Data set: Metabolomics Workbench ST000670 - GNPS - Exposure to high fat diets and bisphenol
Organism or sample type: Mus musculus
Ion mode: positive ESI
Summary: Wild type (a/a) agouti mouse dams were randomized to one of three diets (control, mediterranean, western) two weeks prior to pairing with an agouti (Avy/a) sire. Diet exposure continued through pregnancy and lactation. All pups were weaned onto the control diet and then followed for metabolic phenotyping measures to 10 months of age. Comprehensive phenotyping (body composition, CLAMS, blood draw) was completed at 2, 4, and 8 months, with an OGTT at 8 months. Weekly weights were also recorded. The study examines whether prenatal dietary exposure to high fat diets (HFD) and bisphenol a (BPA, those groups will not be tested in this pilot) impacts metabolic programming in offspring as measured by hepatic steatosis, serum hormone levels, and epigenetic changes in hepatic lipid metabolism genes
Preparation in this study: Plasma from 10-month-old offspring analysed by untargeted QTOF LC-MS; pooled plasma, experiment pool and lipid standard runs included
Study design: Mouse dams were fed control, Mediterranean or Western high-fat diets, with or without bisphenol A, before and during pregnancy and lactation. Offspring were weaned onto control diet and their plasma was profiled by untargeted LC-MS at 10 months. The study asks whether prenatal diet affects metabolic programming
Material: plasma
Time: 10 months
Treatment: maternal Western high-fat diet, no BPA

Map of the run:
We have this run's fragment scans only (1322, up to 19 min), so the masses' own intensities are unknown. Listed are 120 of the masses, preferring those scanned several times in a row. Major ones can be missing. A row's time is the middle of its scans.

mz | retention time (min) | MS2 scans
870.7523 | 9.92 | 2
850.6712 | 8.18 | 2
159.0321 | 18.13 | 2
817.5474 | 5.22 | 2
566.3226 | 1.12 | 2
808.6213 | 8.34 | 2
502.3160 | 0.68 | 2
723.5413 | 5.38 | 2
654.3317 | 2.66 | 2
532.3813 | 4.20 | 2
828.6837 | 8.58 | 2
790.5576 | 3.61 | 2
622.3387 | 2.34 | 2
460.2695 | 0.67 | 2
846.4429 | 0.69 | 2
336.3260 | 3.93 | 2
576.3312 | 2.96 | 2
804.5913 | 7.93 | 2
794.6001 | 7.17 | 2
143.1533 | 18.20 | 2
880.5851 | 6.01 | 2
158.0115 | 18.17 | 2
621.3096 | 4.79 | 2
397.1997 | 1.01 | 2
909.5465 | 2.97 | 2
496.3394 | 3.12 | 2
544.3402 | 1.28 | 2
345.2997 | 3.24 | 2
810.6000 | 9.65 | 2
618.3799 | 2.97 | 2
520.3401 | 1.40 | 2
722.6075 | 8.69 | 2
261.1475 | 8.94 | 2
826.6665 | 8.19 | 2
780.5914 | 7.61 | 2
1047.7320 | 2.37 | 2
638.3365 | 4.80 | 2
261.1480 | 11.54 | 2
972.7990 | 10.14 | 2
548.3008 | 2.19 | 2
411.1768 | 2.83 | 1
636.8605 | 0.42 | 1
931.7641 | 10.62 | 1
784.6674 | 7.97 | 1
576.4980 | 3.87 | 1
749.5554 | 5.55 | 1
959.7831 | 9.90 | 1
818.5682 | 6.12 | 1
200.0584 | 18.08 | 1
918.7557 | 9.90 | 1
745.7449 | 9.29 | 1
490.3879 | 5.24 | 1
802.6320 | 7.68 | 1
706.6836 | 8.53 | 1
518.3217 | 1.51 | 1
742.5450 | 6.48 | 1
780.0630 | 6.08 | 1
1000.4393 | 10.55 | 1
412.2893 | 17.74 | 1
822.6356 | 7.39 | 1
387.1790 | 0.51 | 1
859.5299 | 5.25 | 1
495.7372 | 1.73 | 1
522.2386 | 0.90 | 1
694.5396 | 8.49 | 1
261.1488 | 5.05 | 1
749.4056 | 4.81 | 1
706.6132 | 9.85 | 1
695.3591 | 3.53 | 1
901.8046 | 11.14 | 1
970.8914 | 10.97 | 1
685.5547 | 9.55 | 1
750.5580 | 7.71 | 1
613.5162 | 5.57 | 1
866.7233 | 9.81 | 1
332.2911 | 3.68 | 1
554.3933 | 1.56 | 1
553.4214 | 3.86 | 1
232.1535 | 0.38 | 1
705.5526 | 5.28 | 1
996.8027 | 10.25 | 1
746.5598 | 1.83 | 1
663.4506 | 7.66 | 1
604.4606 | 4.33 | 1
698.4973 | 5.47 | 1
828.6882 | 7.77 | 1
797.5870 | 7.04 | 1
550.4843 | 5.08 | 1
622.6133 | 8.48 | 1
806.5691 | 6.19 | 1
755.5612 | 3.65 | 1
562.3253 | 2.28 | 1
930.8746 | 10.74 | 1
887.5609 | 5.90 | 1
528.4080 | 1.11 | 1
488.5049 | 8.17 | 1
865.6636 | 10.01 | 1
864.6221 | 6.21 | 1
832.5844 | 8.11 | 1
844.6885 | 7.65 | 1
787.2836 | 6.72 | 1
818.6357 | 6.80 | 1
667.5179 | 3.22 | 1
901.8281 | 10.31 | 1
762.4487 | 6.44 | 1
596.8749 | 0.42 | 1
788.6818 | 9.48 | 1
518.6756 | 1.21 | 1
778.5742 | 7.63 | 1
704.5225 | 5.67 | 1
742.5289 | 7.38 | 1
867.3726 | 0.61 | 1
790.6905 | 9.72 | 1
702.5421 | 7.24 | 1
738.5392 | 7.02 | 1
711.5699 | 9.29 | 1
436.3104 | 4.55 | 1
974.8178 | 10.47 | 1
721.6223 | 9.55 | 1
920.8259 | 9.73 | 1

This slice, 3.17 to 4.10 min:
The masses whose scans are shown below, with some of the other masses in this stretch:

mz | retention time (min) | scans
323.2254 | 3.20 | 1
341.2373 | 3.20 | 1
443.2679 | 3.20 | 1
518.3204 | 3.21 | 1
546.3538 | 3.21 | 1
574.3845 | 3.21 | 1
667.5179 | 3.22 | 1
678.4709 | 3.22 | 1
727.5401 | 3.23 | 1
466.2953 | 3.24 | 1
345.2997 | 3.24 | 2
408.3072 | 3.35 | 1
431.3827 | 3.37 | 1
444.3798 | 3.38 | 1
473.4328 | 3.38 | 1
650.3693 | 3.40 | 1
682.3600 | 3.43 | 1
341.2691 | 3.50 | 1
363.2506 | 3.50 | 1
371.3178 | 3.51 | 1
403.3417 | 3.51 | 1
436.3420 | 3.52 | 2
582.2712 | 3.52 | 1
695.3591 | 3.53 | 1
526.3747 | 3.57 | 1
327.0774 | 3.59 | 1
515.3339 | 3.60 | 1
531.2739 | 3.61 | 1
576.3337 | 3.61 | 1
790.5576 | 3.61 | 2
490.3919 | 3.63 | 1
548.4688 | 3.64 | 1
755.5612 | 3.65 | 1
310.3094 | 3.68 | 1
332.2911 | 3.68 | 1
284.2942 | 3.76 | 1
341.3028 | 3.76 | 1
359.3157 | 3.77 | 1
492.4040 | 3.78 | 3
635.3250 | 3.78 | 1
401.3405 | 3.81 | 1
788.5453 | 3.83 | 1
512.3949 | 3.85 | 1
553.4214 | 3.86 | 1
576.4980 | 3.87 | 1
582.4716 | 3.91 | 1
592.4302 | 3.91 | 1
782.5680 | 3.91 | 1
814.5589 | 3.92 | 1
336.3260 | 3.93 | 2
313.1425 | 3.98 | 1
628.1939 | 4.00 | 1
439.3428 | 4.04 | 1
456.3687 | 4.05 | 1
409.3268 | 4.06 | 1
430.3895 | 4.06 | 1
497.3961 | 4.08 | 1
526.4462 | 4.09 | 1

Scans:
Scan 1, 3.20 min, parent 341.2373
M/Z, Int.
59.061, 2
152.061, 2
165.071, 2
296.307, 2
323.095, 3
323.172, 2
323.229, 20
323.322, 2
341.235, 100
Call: Probably not a sample metabolite as such: calcium adduct ion, CaC18H37O3+.

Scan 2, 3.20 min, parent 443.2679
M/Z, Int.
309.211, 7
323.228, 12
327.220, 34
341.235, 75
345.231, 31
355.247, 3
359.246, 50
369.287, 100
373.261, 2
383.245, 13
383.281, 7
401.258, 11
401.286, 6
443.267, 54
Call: Precursor loses C2H2O to 401.258, C2H4O2 to 383.245. No formula scored well. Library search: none.

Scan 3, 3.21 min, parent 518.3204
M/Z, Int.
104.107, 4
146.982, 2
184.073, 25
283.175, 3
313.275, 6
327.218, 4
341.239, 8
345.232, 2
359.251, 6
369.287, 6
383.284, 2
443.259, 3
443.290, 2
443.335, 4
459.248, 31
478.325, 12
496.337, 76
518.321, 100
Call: The ion is C24H50NNaO7P+.

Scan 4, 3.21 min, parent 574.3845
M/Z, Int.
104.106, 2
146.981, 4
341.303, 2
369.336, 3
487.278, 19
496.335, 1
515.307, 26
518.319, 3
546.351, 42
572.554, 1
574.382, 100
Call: Ion C28H58NNaO7P+, likely [M+Na]+ of C28H58NO7P; structure open. Likely class: Glycerophospholipids.
Structure candidates for C28H58NO7P [M+Na]+, most likely first:
- CC(C)CCCCCCCCCCCCCC(C)CC(=O)OCC(O)COP(=O)([O-])OCC[N+](C)(C)C, p=0.07
- CCCCCCCCCCCCCCCCOC(C)(C)C(COP(=O)([O-])OCC[N+](C)(C)C)OC(C)=O, p=0.04
- CCCCCCCCCCCCCCCCCC(=O)OCC(COP(=O)([O-])OCC[N+](C)(C)C)OCC (in silico), p=0.04
- something else, p=0.85
Fragment ions:
- 104.106 = C5H14NO+
- 146.981 = C2H5NaO4P+
- 341.303 = C21H41O3+
- 369.336 = C23H45O3+
- 487.278 = C23H45NaO7P+ (C5H13N lost)
- 515.307 = C25H49NaO7P+ (C3H9N lost)
- 518.319 = C24H50NNaO7P+ (C4H8 lost)
- 546.351 = C26H54NNaO7P+ (C2H4 lost)
- 574.382 = C28H58NNaO7P+ (precursor)

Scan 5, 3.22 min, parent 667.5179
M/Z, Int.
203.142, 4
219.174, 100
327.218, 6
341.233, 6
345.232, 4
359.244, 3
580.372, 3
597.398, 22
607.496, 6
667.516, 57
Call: Tentative formulas, best first: C39H71O8+, score 0.11. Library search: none.

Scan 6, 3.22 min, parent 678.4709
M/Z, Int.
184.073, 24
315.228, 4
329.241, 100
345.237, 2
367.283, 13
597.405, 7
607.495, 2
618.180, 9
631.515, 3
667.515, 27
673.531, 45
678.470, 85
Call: Best ion formula, uncertain: C35H69NO9P+. A better scan would help confirm this.

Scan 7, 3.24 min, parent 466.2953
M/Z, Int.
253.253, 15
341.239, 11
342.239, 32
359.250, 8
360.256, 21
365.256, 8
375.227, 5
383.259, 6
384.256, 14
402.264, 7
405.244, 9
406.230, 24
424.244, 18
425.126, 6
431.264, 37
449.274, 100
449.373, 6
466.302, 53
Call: Tentative formulas, best first: C26H44NO4S+, score 0.16. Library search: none.

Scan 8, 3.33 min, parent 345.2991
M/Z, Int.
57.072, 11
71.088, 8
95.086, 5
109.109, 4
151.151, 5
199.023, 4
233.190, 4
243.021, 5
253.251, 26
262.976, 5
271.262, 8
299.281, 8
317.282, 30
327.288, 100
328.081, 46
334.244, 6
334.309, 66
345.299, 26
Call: Ion C20H41O4+, likely [M+H]+ of C20H40O4; structure open.

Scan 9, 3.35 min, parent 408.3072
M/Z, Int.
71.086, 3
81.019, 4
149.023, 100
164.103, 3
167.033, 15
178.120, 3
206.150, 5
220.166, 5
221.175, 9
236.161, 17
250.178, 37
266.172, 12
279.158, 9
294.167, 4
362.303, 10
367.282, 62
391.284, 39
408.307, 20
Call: Ion C24H42NO4+, likely [M+NH4]+ of C24H38O4; structure open. Likely class: Benzene and substituted derivatives.
Fragment ions:
- 149.023 = C8H5O3+
- 167.033 = C8H7O4+
- 221.175 = C11H25O4+
- 279.158 = C16H23O4+
- 362.303 = C23H40NO2+ (CH2O2 lost)
- 367.282 = C22H39O4+ (C2H3N lost)
- 391.284 = C24H39O4+ (NH3 lost)
- 408.307 = C24H42NO4+ (precursor)

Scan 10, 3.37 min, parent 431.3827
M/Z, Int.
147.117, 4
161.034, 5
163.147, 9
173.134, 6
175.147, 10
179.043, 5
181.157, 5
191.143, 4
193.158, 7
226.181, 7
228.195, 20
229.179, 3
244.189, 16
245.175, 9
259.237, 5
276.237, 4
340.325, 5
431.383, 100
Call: Small ions: 147.117 C11H15+. No formula scored well. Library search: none.

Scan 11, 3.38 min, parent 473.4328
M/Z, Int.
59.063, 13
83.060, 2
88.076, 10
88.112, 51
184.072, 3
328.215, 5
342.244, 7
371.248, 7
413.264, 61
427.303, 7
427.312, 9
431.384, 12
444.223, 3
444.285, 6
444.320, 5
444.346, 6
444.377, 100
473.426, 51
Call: Precursor loses C3H6 to 431.384. Small ions: 88.112 C5H14N+, 88.076 C4H10NO+. No formula scored well. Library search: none.

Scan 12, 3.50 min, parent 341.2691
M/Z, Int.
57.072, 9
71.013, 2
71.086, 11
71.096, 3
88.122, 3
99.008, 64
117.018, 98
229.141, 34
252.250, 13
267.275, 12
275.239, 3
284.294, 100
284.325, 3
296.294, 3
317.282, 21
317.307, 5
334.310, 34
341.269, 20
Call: The ion is C20H37O4+. A better scan would help confirm this.

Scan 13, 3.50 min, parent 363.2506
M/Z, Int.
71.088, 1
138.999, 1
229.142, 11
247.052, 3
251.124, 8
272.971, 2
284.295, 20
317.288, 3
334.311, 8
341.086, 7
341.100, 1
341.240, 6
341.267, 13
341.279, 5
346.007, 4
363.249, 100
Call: The ion is C20H36NaO4+. This ion alone may not settle the call.

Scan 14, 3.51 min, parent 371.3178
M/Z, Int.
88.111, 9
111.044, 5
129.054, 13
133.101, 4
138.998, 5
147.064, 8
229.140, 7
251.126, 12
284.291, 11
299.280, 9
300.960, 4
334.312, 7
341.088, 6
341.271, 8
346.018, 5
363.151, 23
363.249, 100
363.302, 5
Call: Best ion formula, uncertain: C22H43O4+. A better scan would help confirm this. Some main peaks are unassigned, so the spectrum may be mixed.

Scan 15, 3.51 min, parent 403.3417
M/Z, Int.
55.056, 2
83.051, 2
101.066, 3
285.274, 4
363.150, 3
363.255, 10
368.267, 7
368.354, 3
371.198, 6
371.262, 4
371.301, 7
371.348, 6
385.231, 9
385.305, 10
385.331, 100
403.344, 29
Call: Ion C23H47O5+, likely [M+H]+ of C23H46O5; structure open. Likely class: Fatty Acyls. A better scan would help confirm this.
Structure candidates for C23H46O5 [M+H]+, most likely first:
- [3-hydroxy-2,2-bis(hydroxymethyl)propyl] octadecanoate, CCCCCCCCCCCCCCCCCC(=O)OCC(CO)(CO)CO, p=0.18
- CC(CCC(C(=O)OCC(CO)(CO)CO)C(C)CC(C)(C)C)CC(C)(C)C, p=0.05
- something else, p=0.77
Fragment ions:
- 385.331 = C23H45O4+ (H2O lost)
- 403.344 = C23H47O5+ (precursor)

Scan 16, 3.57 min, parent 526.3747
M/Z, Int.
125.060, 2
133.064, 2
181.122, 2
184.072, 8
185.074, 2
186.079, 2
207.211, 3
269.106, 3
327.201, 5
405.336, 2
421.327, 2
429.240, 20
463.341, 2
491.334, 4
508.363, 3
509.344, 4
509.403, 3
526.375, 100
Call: Precursor loses H2O to 508.363. Small ions: 125.060 C7H9O2+. No formula scored well. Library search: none.

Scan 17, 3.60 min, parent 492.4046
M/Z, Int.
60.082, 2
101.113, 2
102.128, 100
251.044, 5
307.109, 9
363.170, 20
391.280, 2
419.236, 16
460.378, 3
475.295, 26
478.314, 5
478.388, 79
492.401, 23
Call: Best ion formula, uncertain: C30H54NO4+. A better scan would help confirm this.
Fragment ions:
- 102.128 = C6H16N+
- 478.388 = C29H52NO4+ (CH2 lost)
- 492.401 = C30H54NO4+ (precursor)

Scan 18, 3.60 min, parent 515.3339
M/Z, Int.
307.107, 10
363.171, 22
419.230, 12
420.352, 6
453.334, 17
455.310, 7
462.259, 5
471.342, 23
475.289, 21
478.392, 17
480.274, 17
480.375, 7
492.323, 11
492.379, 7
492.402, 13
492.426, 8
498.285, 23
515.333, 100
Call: Best ion formula, uncertain: C29H48NaO6+. A better scan would help confirm this.

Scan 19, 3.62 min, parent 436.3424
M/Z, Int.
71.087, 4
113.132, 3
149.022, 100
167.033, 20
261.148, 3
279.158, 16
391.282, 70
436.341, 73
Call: Ion C26H46NO4+, likely [M+NH4]+ of C26H42O4; structure open.
Fragment ions:
- 149.022 = C8H5O3+
- 167.033 = C8H7O4+
- 279.158 = C16H23O4+
- 391.282 = C24H39O4+ (C2H7N lost)
- 436.341 = C26H46NO4+ (precursor)

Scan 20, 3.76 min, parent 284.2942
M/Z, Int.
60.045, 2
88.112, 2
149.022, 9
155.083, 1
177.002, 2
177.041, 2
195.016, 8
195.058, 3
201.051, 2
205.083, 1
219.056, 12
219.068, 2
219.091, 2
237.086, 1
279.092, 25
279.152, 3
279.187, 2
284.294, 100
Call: The ion is C18H38NO+.

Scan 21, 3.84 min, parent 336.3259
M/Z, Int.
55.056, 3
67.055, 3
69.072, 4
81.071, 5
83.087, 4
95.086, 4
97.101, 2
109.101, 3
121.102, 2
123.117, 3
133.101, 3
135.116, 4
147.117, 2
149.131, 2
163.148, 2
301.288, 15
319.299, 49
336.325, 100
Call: The ion is C22H42NO+.
Fragment ions:
- 67.055 = C5H7+
- 83.087 = C6H11+
- 95.086 = C7H11+
- 97.101 = C7H13+
- 109.101 = C8H13+
- 121.102 = C9H13+
- 123.117 = C9H15+
- 133.101 = C10H13+
- 135.116 = C10H15+
- 147.117 = C11H15+
- 149.131 = C11H17+
- 163.148 = C12H19+
- 301.288 = C22H37+ (H2O + NH3 lost)
- 319.299 = C22H39O+ (NH3 lost)
- 336.325 = C22H42NO+ (precursor)

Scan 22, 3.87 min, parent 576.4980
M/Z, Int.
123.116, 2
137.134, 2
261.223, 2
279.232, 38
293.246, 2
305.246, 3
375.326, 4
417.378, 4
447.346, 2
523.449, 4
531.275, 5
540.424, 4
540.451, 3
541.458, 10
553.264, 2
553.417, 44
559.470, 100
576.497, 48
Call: Ion C36H66NO4+, likely [M+NH4]+ of C36H62O4; structure open.
Fragment ions:
- 279.232 = C18H31O2+
- 541.458 = C36H61O3+ (H2O + NH3 lost)
- 559.470 = C36H63O4+ (NH3 lost)
- 576.497 = C36H66NO4+ (precursor)

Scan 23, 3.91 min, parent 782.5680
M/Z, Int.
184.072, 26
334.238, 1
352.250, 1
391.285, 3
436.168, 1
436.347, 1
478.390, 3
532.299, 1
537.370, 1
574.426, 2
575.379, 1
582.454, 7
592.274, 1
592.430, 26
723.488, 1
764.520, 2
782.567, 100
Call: Probably PC 36:4, C44H80NO8P, as [M+H]+.
Fragment ions:
- 184.072 = C5H15NO4P+
- 334.238 = C20H32NO3+
- 352.250 = C20H34NO4+
- 391.285 = C24H39O4+
- 478.390 = C29H52NO4+
- 537.370 = C31H54O5P+
- 574.426 = C31H61NO6P+
- 592.430 = C31H63NO7P+
- 782.567 = C44H81NO8P+ (precursor)

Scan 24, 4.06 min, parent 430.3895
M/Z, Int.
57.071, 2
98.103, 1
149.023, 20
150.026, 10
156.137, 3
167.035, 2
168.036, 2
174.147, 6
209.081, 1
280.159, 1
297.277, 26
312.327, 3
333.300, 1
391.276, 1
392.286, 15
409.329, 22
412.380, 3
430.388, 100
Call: Ion C25H52NO4+, likely [M+H]+ of C25H51NO4; structure open.

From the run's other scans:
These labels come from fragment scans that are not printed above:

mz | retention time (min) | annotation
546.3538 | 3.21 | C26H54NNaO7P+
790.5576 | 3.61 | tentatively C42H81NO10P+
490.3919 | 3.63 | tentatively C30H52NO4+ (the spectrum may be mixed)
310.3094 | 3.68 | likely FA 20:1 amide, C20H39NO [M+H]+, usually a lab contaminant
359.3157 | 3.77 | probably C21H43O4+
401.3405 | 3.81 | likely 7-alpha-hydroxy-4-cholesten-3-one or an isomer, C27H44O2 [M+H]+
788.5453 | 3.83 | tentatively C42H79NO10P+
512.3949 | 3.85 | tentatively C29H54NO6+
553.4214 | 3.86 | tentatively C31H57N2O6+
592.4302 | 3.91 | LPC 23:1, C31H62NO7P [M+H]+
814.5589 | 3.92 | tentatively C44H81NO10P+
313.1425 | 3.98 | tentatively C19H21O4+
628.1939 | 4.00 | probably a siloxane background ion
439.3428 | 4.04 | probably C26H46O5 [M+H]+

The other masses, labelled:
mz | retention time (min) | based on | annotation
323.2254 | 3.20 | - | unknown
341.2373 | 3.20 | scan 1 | probably a calcium adduct ion
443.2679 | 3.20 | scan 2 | unknown
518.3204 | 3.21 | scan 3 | probably C24H50NNaO7P+
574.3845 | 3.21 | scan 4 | probably C28H58NO7P [M+Na]+
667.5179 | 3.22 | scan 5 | unknown
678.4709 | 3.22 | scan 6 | tentatively C35H69NO9P+
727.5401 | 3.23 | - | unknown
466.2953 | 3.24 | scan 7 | unknown
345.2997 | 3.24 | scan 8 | probably C20H40O4 [M+H]+
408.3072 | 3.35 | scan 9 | probably C24H38O4 [M+NH4]+
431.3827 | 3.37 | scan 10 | unknown
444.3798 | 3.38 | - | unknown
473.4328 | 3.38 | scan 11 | unknown
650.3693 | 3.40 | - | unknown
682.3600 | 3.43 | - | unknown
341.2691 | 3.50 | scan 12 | probably C20H37O4+
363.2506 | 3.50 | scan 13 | probably C20H36NaO4+
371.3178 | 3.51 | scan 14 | tentatively C22H43O4+ (the spectrum may be mixed)
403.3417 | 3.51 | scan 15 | probably C23H46O5 [M+H]+
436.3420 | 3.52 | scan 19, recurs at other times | probably C26H42O4 [M+NH4]+ (perhaps background, or a peak's tail)
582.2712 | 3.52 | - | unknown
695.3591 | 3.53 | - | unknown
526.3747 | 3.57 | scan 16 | unknown
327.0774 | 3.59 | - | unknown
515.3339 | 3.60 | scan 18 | tentatively C29H48NaO6+
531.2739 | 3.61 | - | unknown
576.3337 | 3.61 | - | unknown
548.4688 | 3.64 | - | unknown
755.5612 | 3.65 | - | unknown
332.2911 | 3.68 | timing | probably [M+Na]+ of the molecule that gives 310.3094 (likely FA 20:1 amide), usually a lab contaminant
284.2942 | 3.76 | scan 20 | probably C18H38NO+
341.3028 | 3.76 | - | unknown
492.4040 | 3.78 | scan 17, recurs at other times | tentatively C30H54NO4+ (perhaps background, or a peak's tail)
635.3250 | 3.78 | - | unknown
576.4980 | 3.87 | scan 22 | probably C36H62O4 [M+NH4]+
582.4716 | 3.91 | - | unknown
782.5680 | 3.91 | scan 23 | likely PC 36:4, C44H80NO8P [M+H]+
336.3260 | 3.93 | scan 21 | C22H42NO+
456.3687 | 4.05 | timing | probably [M+NH4]+ of the molecule that gives 439.3428 (C26H46O5)
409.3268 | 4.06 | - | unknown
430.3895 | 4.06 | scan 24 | probably C25H51NO4 [M+H]+
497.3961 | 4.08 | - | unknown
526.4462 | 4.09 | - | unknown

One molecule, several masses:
- At 3.68 min, 2 masses probably come from one molecule, likely FA 20:1 amide (C20H39NO), usually a lab contaminant: 310.3094 [M+H]+ and 332.2911 [M+Na]+.
- At 4.04 min, 2 masses probably come from one molecule, C26H46O5: 439.3428 [M+H]+ and 456.3687 [M+NH4]+.